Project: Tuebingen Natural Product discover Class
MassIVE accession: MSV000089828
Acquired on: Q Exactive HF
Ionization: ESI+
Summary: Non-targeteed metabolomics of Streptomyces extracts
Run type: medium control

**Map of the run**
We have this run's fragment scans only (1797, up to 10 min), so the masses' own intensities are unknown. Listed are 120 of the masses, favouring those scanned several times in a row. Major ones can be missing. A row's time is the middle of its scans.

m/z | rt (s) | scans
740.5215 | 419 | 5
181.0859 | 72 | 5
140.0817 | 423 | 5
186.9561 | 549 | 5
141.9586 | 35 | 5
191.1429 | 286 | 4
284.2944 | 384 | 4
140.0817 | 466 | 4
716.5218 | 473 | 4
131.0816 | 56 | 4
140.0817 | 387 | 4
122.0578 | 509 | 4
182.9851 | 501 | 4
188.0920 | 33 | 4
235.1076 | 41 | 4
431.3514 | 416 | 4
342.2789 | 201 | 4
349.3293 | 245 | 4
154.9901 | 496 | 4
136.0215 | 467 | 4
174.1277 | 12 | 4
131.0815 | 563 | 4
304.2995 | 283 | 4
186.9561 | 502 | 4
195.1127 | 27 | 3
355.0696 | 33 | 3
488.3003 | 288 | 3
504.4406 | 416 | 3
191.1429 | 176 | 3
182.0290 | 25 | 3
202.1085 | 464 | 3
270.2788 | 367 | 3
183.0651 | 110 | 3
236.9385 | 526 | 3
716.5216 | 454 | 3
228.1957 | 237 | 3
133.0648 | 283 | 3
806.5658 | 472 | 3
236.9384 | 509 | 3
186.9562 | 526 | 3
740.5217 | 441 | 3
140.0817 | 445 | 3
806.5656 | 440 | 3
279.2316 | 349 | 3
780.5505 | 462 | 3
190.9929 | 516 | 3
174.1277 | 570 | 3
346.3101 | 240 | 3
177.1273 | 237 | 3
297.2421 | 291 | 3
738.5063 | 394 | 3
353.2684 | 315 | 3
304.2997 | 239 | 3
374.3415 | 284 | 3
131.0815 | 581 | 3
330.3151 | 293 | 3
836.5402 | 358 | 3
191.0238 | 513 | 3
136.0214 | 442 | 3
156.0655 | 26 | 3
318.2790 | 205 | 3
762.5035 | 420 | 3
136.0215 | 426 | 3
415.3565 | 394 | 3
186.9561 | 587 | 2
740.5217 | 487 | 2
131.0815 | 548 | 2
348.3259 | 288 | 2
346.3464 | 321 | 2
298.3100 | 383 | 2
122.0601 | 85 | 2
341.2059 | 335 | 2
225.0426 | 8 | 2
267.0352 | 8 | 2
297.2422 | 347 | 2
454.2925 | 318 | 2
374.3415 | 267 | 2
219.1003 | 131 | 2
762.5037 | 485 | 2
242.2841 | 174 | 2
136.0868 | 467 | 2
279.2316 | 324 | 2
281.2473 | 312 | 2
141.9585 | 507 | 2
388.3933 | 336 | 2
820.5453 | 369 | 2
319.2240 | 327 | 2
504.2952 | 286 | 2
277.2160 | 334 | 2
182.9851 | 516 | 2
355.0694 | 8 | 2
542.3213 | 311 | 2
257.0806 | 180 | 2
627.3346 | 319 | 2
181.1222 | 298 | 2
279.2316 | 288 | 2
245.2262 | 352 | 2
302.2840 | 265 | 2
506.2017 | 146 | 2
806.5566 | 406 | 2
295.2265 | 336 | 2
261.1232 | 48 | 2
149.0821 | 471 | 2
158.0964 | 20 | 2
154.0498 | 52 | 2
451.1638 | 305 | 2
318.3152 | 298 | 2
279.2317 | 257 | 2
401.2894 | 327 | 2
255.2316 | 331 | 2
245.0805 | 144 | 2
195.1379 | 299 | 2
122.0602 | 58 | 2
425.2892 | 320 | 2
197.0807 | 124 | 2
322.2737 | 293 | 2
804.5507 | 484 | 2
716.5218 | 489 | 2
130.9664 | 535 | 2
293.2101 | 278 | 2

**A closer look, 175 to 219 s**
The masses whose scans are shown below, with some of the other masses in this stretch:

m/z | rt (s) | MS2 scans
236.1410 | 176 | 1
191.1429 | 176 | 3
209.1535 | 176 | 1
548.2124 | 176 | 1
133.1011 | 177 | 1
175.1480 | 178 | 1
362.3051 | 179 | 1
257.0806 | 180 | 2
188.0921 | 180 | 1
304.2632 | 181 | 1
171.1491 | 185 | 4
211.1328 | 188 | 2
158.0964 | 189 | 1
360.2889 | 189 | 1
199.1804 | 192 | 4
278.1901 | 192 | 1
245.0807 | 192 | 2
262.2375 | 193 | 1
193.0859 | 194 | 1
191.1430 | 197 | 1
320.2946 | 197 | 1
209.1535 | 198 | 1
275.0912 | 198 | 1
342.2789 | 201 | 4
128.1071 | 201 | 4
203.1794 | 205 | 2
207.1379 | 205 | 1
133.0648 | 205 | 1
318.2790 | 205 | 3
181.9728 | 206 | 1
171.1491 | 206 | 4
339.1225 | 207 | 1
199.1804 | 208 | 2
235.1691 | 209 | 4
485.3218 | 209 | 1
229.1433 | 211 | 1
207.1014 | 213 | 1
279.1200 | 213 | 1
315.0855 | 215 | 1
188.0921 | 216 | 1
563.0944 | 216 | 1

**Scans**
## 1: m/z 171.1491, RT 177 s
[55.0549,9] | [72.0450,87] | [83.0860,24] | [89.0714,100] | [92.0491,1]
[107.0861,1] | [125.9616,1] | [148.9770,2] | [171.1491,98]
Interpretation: Likely formula C9H18N2O ([M+H]+, ion C9H19N2O+). (p = 0.91).
Structure candidates for C9H18N2O [M+H]+, most likely first:
  3-Cyclohexyl-1,1-dimethylurea, CN(C)C(=O)NC1CCCCC1: 0.28
  other: 0.72
Peak formulas, by exact mass:
  55.0549 C4H7+
  72.0450 C3H6NO+
  83.0860 C6H11+
  89.0714 C3H9N2O+
  171.1491 C9H19N2O+ precursor

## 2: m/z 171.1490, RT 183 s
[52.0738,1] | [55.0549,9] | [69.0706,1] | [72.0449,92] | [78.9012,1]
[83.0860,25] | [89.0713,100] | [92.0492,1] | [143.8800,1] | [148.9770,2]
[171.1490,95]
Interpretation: Likely formula C9H18N2O ([M+H]+, ion C9H19N2O+). (p = 0.91).
Structure candidates for C9H18N2O [M+H]+, most likely first:
  3-Cyclohexyl-1,1-dimethylurea, CN(C)C(=O)NC1CCCCC1: 0.28
  other: 0.72
Peak formulas, by exact mass:
  55.0549 C4H7+
  72.0449 C3H6NO+
  83.0860 C6H11+
  89.0713 C3H9N2O+
  171.1490 C9H19N2O+ precursor

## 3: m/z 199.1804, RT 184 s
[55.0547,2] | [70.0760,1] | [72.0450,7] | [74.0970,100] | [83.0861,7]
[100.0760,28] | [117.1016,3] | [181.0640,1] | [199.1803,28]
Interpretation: Likely formula C11H22N2O ([M+H]+, ion C11H23N2O+). (p = 0.96).
Structure candidates for C11H22N2O [M+H]+, most likely first:
  3-cyclohexyl-1,1-diethylurea, CCN(CC)C(=O)NC1CCCCC1: 0.20
  other: 0.80
Peak formulas, by exact mass:
  72.0450 C3H6NO+
  74.0970 C4H12N+
  83.0861 C6H11+
  100.0760 C5H10NO+
  199.1803 C11H23N2O+ precursor

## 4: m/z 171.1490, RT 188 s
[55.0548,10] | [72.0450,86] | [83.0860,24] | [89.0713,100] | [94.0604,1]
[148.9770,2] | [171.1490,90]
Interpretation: Likely formula C9H18N2O ([M+H]+, ion C9H19N2O+). (p = 0.91).
Structure candidates for C9H18N2O [M+H]+, most likely first:
  3-Cyclohexyl-1,1-dimethylurea, CN(C)C(=O)NC1CCCCC1: 0.28
  other: 0.72
Peak formulas, by exact mass:
  55.0548 C4H7+
  72.0450 C3H6NO+
  83.0860 C6H11+
  89.0713 C3H9N2O+
  171.1490 C9H19N2O+ precursor

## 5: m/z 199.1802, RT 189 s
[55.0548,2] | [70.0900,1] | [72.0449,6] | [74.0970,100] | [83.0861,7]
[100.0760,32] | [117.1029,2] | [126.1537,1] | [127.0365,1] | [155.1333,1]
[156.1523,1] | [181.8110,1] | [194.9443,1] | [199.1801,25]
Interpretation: Likely formula C11H22N2O ([M+H]+, ion C11H23N2O+). (p = 0.96).
Structure candidates for C11H22N2O [M+H]+, most likely first:
  3-cyclohexyl-1,1-diethylurea, CCN(CC)C(=O)NC1CCCCC1: 0.20
  other: 0.80
Peak formulas, by exact mass:
  72.0449 C3H6NO+
  74.0970 C4H12N+
  83.0861 C6H11+
  100.0760 C5H10NO+
  199.1801 C11H23N2O+ precursor

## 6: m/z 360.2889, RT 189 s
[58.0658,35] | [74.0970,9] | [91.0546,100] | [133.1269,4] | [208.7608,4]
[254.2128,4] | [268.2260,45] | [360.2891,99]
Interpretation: Composition C23H38NO2+; not identified further. (p = 1.00). Likely class: Benzene and substituted derivatives.
Peak formulas, by exact mass:
  58.0658 C3H8N+
  74.0970 C4H12N+
  91.0546 C7H7+
  254.2128 C15H28NO2+
  360.2891 C23H38NO2+ precursor

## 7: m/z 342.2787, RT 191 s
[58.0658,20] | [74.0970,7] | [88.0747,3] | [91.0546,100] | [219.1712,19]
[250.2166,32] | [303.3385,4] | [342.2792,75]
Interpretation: Composition C23H36NO+; not identified further. (p = 0.99).
Peak formulas, by exact mass:
  58.0658 C3H8N+
  74.0970 C4H12N+
  91.0546 C7H7+
  250.2166 C16H28NO+
  342.2792 C23H36NO+ precursor

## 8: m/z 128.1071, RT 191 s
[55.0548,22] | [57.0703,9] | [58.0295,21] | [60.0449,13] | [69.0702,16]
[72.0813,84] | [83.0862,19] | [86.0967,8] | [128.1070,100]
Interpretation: Composition C7H14NO+; not identified further. (p = 0.97).
Peak formulas, by exact mass:
  55.0548 C4H7+
  57.0703 C4H9+
  58.0295 C2H4NO+
  60.0449 C2H6NO+
  69.0702 C5H9+
  72.0813 C4H10N+
  83.0862 C6H11+
  86.0967 C5H12N+
  128.1070 C7H14NO+ precursor

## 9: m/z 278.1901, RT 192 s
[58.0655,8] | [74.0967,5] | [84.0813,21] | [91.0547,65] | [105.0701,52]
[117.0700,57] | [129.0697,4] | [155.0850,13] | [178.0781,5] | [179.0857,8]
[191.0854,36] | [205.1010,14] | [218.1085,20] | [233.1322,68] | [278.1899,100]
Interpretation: Composition C20H24N+; not identified further. (p = 1.00).
Peak formulas, by exact mass:
  58.0655 C3H8N+
  74.0967 C4H12N+
  84.0813 C5H10N+
  91.0547 C7H7+
  105.0701 C8H9+
  117.0700 C9H9+
  129.0697 C10H9+
  155.0850 C12H11+
  179.0857 C14H11+
  191.0854 C15H11+
  205.1010 C16H13+
  218.1085 C17H14+•
  233.1322 C18H17+
  278.1899 C20H24N+ precursor

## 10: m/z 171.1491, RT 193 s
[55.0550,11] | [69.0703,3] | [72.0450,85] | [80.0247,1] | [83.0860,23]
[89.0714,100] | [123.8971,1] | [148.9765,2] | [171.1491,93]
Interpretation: Likely formula C9H18N2O ([M+H]+, ion C9H19N2O+). (p = 0.91).
Structure candidates for C9H18N2O [M+H]+, most likely first:
  3-Cyclohexyl-1,1-dimethylurea, CN(C)C(=O)NC1CCCCC1: 0.28
  other: 0.72
Peak formulas, by exact mass:
  55.0550 C4H7+
  72.0450 C3H6NO+
  83.0860 C6H11+
  89.0714 C3H9N2O+
  171.1491 C9H19N2O+ precursor

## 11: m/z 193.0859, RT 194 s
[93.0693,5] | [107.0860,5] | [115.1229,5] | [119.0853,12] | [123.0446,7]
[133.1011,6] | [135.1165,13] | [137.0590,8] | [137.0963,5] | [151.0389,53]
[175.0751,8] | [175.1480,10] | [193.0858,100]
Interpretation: Likely formula C11H12O3 ([M+H]+, ion C11H13O3+). (p = 0.87).
Peak formulas, by exact mass:
  93.0693 C7H9+
  107.0860 C8H11+
  119.0853 C9H11+
  123.0446 C7H7O2+
  137.0590 C8H9O2+
  137.0963 C9H13O+
  151.0389 C8H7O3+
  175.0751 C11H11O2+
  193.0858 C11H13O3+ precursor

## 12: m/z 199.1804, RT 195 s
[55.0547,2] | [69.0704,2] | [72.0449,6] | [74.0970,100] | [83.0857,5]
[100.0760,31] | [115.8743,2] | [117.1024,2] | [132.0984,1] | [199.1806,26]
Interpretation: Likely formula C11H22N2O ([M+H]+, ion C11H23N2O+). (p = 0.96). Likely class: Organic carbonic acids and derivatives.
Structure candidates for C11H22N2O [M+H]+, most likely first:
  3-cyclohexyl-1,1-diethylurea, CCN(CC)C(=O)NC1CCCCC1: 0.20
  other: 0.80
Peak formulas, by exact mass:
  72.0449 C3H6NO+
  74.0970 C4H12N+
  83.0857 C6H11+
  100.0760 C5H10NO+
  199.1806 C11H23N2O+ precursor

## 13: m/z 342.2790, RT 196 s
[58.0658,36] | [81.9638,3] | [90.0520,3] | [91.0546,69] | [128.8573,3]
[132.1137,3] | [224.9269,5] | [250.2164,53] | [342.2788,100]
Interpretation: Composition C23H36NO+; not identified further. (p = 0.99).
Peak formulas, by exact mass:
  58.0658 C3H8N+
  91.0546 C7H7+
  250.2164 C16H28NO+
  342.2788 C23H36NO+ precursor

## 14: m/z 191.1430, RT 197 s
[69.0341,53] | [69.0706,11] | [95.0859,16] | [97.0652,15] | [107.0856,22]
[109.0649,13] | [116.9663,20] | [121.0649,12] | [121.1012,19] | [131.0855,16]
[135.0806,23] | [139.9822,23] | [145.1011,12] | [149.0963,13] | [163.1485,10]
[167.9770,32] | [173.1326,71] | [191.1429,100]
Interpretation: Composition C13H19O+; not identified further. (p = 1.00).
Peak formulas, by exact mass:
  69.0341 C4H5O+
  69.0706 C5H9+
  95.0859 C7H11+
  97.0652 C6H9O+
  107.0856 C8H11+
  109.0649 C7H9O+
  121.0649 C8H9O+
  121.1012 C9H13+
  131.0855 C10H11+
  135.0806 C9H11O+
  145.1011 C11H13+
  149.0963 C10H13O+
  163.1485 C12H19+
  173.1326 C13H17+
  191.1429 C13H19O+ precursor

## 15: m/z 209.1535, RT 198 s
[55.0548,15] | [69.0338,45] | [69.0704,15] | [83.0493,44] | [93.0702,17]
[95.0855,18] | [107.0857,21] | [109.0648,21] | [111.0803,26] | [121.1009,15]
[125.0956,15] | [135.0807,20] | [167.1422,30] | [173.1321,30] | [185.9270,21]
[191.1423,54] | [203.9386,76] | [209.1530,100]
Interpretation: Likely formula C13H20O2 ([M+H]+, ion C13H21O2+). (p = 0.79).
Peak formulas, by exact mass:
  55.0548 C4H7+
  69.0338 C4H5O+
  69.0704 C5H9+
  83.0493 C5H7O+
  93.0702 C7H9+
  95.0855 C7H11+
  107.0857 C8H11+
  109.0648 C7H9O+
  111.0803 C7H11O+
  121.1009 C9H13+
  125.0956 C8H13O+
  135.0807 C9H11O+
  173.1321 C13H17+
  209.1530 C13H21O2+ precursor

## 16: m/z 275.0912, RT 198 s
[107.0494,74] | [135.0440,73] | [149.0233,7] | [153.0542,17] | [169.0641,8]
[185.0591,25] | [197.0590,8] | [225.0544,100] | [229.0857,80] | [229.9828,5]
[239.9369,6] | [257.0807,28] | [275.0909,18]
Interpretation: Likely formula C15H14O5 ([M+H]+, ion C15H15O5+). (p = 0.94).
Peak formulas, by exact mass:
  107.0494 C7H7O+
  135.0440 C8H7O2+
  149.0233 C8H5O3+
  153.0542 C8H9O3+
  169.0641 C12H9O+
  225.0544 C14H9O3+
  229.0857 C14H13O3+
  257.0807 C15H13O4+
  275.0909 C15H15O5+ precursor

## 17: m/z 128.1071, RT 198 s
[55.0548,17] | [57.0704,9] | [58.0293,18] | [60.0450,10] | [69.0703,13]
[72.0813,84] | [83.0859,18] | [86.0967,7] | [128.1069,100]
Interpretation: Composition C7H14NO+; not identified further. (p = 0.97).
Peak formulas, by exact mass:
  55.0548 C4H7+
  57.0704 C4H9+
  58.0293 C2H4NO+
  60.0450 C2H6NO+
  69.0703 C5H9+
  72.0813 C4H10N+
  83.0859 C6H11+
  86.0967 C5H12N+
  128.1069 C7H14NO+ precursor

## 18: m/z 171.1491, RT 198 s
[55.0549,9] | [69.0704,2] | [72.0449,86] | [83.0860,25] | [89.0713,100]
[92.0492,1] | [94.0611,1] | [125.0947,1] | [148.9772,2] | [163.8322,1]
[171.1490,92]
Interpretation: Likely formula C9H18N2O ([M+H]+, ion C9H19N2O+). (p = 0.91).
Structure candidates for C9H18N2O [M+H]+, most likely first:
  3-Cyclohexyl-1,1-dimethylurea, CN(C)C(=O)NC1CCCCC1: 0.28
  other: 0.72
Peak formulas, by exact mass:
  55.0549 C4H7+
  72.0449 C3H6NO+
  83.0860 C6H11+
  89.0713 C3H9N2O+
  171.1490 C9H19N2O+ precursor

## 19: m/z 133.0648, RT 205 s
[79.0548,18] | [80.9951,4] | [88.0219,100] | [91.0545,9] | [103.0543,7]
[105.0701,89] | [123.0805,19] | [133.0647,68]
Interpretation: Composition C9H9O+; not identified further.

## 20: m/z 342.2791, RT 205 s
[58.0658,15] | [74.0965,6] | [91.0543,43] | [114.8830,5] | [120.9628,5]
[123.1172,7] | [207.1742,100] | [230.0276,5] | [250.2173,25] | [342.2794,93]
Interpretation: Composition C23H36NO+; not identified further. (p = 0.98).
Peak formulas, by exact mass:
  58.0658 C3H8N+
  74.0965 C4H12N+
  91.0543 C7H7+
  123.1172 C9H15+
  207.1742 C14H23O+
  250.2173 C16H28NO+
  342.2794 C23H36NO+ precursor

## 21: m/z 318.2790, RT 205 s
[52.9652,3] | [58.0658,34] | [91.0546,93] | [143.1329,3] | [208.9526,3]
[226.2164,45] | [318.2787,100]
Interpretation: Likely formula C21H36NO ([M]+, ion C21H36NO+). (p = 0.94).
Structure candidates for C21H36NO [M]+, most likely first:
  CC(=O)CCCCCCCCCC[N+](C)(C)Cc1ccccc1 (in silico): 0.23
  other: 0.77
Peak formulas, by exact mass:
  58.0658 C3H8N+
  91.0546 C7H7+
  226.2164 C14H28NO+
  318.2787 C21H36NO+ precursor

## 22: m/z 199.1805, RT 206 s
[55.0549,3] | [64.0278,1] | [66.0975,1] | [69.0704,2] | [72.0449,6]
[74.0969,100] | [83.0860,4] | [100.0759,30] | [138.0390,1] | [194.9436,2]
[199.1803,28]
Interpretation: Likely formula C11H22N2O ([M+H]+, ion C11H23N2O+). (p = 0.96). Likely class: Organic carbonic acids and derivatives.
Structure candidates for C11H22N2O [M+H]+, most likely first:
  3-cyclohexyl-1,1-diethylurea, CCN(CC)C(=O)NC1CCCCC1: 0.20
  other: 0.80
Peak formulas, by exact mass:
  72.0449 C3H6NO+
  74.0969 C4H12N+
  83.0860 C6H11+
  100.0759 C5H10NO+
  199.1803 C11H23N2O+ precursor

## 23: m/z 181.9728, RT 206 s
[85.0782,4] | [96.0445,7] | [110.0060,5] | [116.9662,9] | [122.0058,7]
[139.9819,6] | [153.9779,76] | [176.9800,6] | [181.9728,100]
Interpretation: Likely formula C7H3NOS2 ([M+H]+, ion C7H4NOS2+). (p = 0.75).
Peak formulas, by exact mass:
  110.0060 C5H4NS+
  122.0058 C6H4NS+
  153.9779 C6H4NS2+
  181.9728 C7H4NOS2+ precursor

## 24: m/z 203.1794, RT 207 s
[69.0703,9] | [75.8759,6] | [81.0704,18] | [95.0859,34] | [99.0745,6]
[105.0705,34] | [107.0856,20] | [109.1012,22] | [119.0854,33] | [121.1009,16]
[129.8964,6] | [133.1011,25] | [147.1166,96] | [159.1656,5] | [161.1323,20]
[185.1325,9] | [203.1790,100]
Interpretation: Composition C15H23+; not identified further. (p = 1.00).
Peak formulas, by exact mass:
  69.0703 C5H9+
  81.0704 C6H9+
  95.0859 C7H11+
  105.0705 C8H9+
  107.0856 C8H11+
  109.1012 C8H13+
  119.0854 C9H11+
  121.1009 C9H13+
  133.1011 C10H13+
  147.1166 C11H15+
  161.1323 C12H17+
  203.1790 C15H23+ precursor

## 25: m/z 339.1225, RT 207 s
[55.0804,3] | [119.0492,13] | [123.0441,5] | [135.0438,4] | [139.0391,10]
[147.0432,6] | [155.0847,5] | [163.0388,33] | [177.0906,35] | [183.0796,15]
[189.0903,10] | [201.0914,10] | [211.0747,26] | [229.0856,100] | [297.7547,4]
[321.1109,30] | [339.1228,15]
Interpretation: Composition C20H19O5+; not identified further. (p = 0.98).
Peak formulas, by exact mass:
  119.0492 C8H7O+
  123.0441 C7H7O2+
  135.0438 C8H7O2+
  139.0391 C7H7O3+
  163.0388 C9H7O3+
  177.0906 C11H13O2+
  201.0914 C13H13O2+
  229.0856 C14H13O3+
  339.1228 C20H19O5+ precursor

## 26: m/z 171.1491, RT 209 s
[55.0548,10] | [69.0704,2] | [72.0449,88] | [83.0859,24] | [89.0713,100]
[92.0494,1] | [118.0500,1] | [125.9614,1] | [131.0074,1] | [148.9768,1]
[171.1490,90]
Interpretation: Likely formula C9H18N2O ([M+H]+, ion C9H19N2O+). (p = 0.91).
Structure candidates for C9H18N2O [M+H]+, most likely first:
  3-Cyclohexyl-1,1-dimethylurea, CN(C)C(=O)NC1CCCCC1: 0.28
  other: 0.72
Peak formulas, by exact mass:
  55.0548 C4H7+
  72.0449 C3H6NO+
  83.0859 C6H11+
  89.0713 C3H9N2O+
  171.1490 C9H19N2O+ precursor

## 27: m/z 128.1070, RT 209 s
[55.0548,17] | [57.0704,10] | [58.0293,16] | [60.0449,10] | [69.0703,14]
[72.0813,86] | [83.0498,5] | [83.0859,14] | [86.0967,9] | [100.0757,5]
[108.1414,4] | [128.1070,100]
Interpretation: Composition C7H14NO+; not identified further. (p = 0.97).
Peak formulas, by exact mass:
  55.0548 C4H7+
  57.0704 C4H9+
  58.0293 C2H4NO+
  60.0449 C2H6NO+
  69.0703 C5H9+
  72.0813 C4H10N+
  83.0498 C5H7O+
  83.0859 C6H11+
  86.0967 C5H12N+
  100.0757 C5H10NO+
  128.1070 C7H14NO+ precursor

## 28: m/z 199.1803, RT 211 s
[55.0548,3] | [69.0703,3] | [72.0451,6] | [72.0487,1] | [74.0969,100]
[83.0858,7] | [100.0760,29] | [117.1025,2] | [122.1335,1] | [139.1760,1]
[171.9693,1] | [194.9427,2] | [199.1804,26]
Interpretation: Likely formula C11H22N2O ([M+H]+, ion C11H23N2O+). (p = 0.96).
Structure candidates for C11H22N2O [M+H]+, most likely first:
  3-cyclohexyl-1,1-diethylurea, CCN(CC)C(=O)NC1CCCCC1: 0.20
  other: 0.80
Peak formulas, by exact mass:
  72.0451 C3H6NO+
  74.0969 C4H12N+
  83.0858 C6H11+
  100.0760 C5H10NO+
  199.1804 C11H23N2O+ precursor

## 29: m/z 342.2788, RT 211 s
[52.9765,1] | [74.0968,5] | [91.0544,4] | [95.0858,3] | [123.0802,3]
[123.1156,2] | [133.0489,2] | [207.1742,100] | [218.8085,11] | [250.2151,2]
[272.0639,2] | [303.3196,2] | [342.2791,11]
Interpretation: Composition C23H36NO+; not identified further. (p = 0.98).
Peak formulas, by exact mass:
  74.0968 C4H12N+
  91.0544 C7H7+
  207.1742 C14H23O+
  342.2791 C23H36NO+ precursor

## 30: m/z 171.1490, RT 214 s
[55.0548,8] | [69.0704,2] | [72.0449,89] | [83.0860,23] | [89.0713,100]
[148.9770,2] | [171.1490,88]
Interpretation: Likely formula C9H18N2O ([M+H]+, ion C9H19N2O+). (p = 0.91).
Structure candidates for C9H18N2O [M+H]+, most likely first:
  3-Cyclohexyl-1,1-dimethylurea, CN(C)C(=O)NC1CCCCC1: 0.28
  other: 0.72
Peak formulas, by exact mass:
  55.0548 C4H7+
  72.0449 C3H6NO+
  83.0860 C6H11+
  89.0713 C3H9N2O+
  171.1490 C9H19N2O+ precursor

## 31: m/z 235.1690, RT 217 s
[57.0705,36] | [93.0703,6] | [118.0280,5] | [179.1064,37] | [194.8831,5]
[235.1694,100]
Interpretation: Likely formula C15H22O2 ([M+H]+, ion C15H23O2+). (p = 0.93).
Structure candidates for C15H22O2 [M+H]+, most likely first:
  3,5-Ditert-butyl-4-hydroxybenzaldehyde, CC(C)(C)c1cc(C=O)cc(C(C)(C)C)c1O: 0.44
  3,5-Di-tert-butylsalicylaldehyde, CC(C)(C)c1cc(C=O)c(O)c(C(C)(C)C)c1: 0.06
  other: 0.50
Peak formulas, by exact mass:
  57.0705 C4H9+
  93.0703 C7H9+
  179.1064 C11H15O2+
  235.1694 C15H23O2+ precursor

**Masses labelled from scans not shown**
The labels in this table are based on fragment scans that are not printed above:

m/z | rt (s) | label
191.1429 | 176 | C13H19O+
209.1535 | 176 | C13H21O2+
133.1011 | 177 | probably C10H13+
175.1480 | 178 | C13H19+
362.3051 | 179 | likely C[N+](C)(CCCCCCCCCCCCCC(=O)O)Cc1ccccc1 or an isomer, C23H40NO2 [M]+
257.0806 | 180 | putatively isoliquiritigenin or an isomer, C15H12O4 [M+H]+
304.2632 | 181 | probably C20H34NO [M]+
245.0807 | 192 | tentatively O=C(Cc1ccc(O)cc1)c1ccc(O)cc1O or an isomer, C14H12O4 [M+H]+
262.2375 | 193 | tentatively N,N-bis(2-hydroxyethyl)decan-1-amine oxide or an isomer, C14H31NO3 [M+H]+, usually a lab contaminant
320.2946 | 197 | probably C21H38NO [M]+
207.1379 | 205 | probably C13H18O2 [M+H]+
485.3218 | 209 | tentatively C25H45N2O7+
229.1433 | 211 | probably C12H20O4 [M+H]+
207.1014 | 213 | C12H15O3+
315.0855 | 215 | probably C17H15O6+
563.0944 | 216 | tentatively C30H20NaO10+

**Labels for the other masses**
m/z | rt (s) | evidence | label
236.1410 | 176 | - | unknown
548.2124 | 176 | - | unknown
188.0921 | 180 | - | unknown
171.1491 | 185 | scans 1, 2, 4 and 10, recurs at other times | probably C9H18N2O [M+H]+ (perhaps background, or a peak's tail)
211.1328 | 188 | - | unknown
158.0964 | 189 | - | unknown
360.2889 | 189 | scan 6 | C23H38NO2+
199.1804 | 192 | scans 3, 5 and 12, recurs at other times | probably C11H22N2O [M+H]+ (perhaps background, or a peak's tail)
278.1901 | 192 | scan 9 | C20H24N+
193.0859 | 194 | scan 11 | probably C11H12O3 [M+H]+
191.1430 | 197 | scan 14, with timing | probably [M+H-H2O]+ of the molecule that gives 209.1535 (C13H20O2)
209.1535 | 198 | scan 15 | probably C13H20O2 [M+H]+
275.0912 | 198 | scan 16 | probably C15H14O5 [M+H]+
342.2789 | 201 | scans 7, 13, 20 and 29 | C23H36NO+
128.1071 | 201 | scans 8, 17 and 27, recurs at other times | C7H14NO+ (perhaps background, or a peak's tail)
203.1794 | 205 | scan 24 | C15H23+
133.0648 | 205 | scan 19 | probably C9H9O+
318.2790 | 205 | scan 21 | probably C21H36NO [M]+
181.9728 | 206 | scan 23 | probably C7H3NOS2 [M+H]+
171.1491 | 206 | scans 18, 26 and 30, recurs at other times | probably C9H18N2O [M+H]+ (perhaps background, or a peak's tail)
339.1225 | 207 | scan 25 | C20H19O5+
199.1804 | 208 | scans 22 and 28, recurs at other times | probably C11H22N2O [M+H]+ (perhaps background, or a peak's tail)
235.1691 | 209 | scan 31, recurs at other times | probably C15H22O2 [M+H]+ (perhaps background, or a peak's tail)
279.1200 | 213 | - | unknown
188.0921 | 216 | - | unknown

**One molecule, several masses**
- At 198 s, 2 masses probably come from one molecule, C13H20O2: 209.1535 [M+H]+ and 191.1430 [M+H-H2O]+.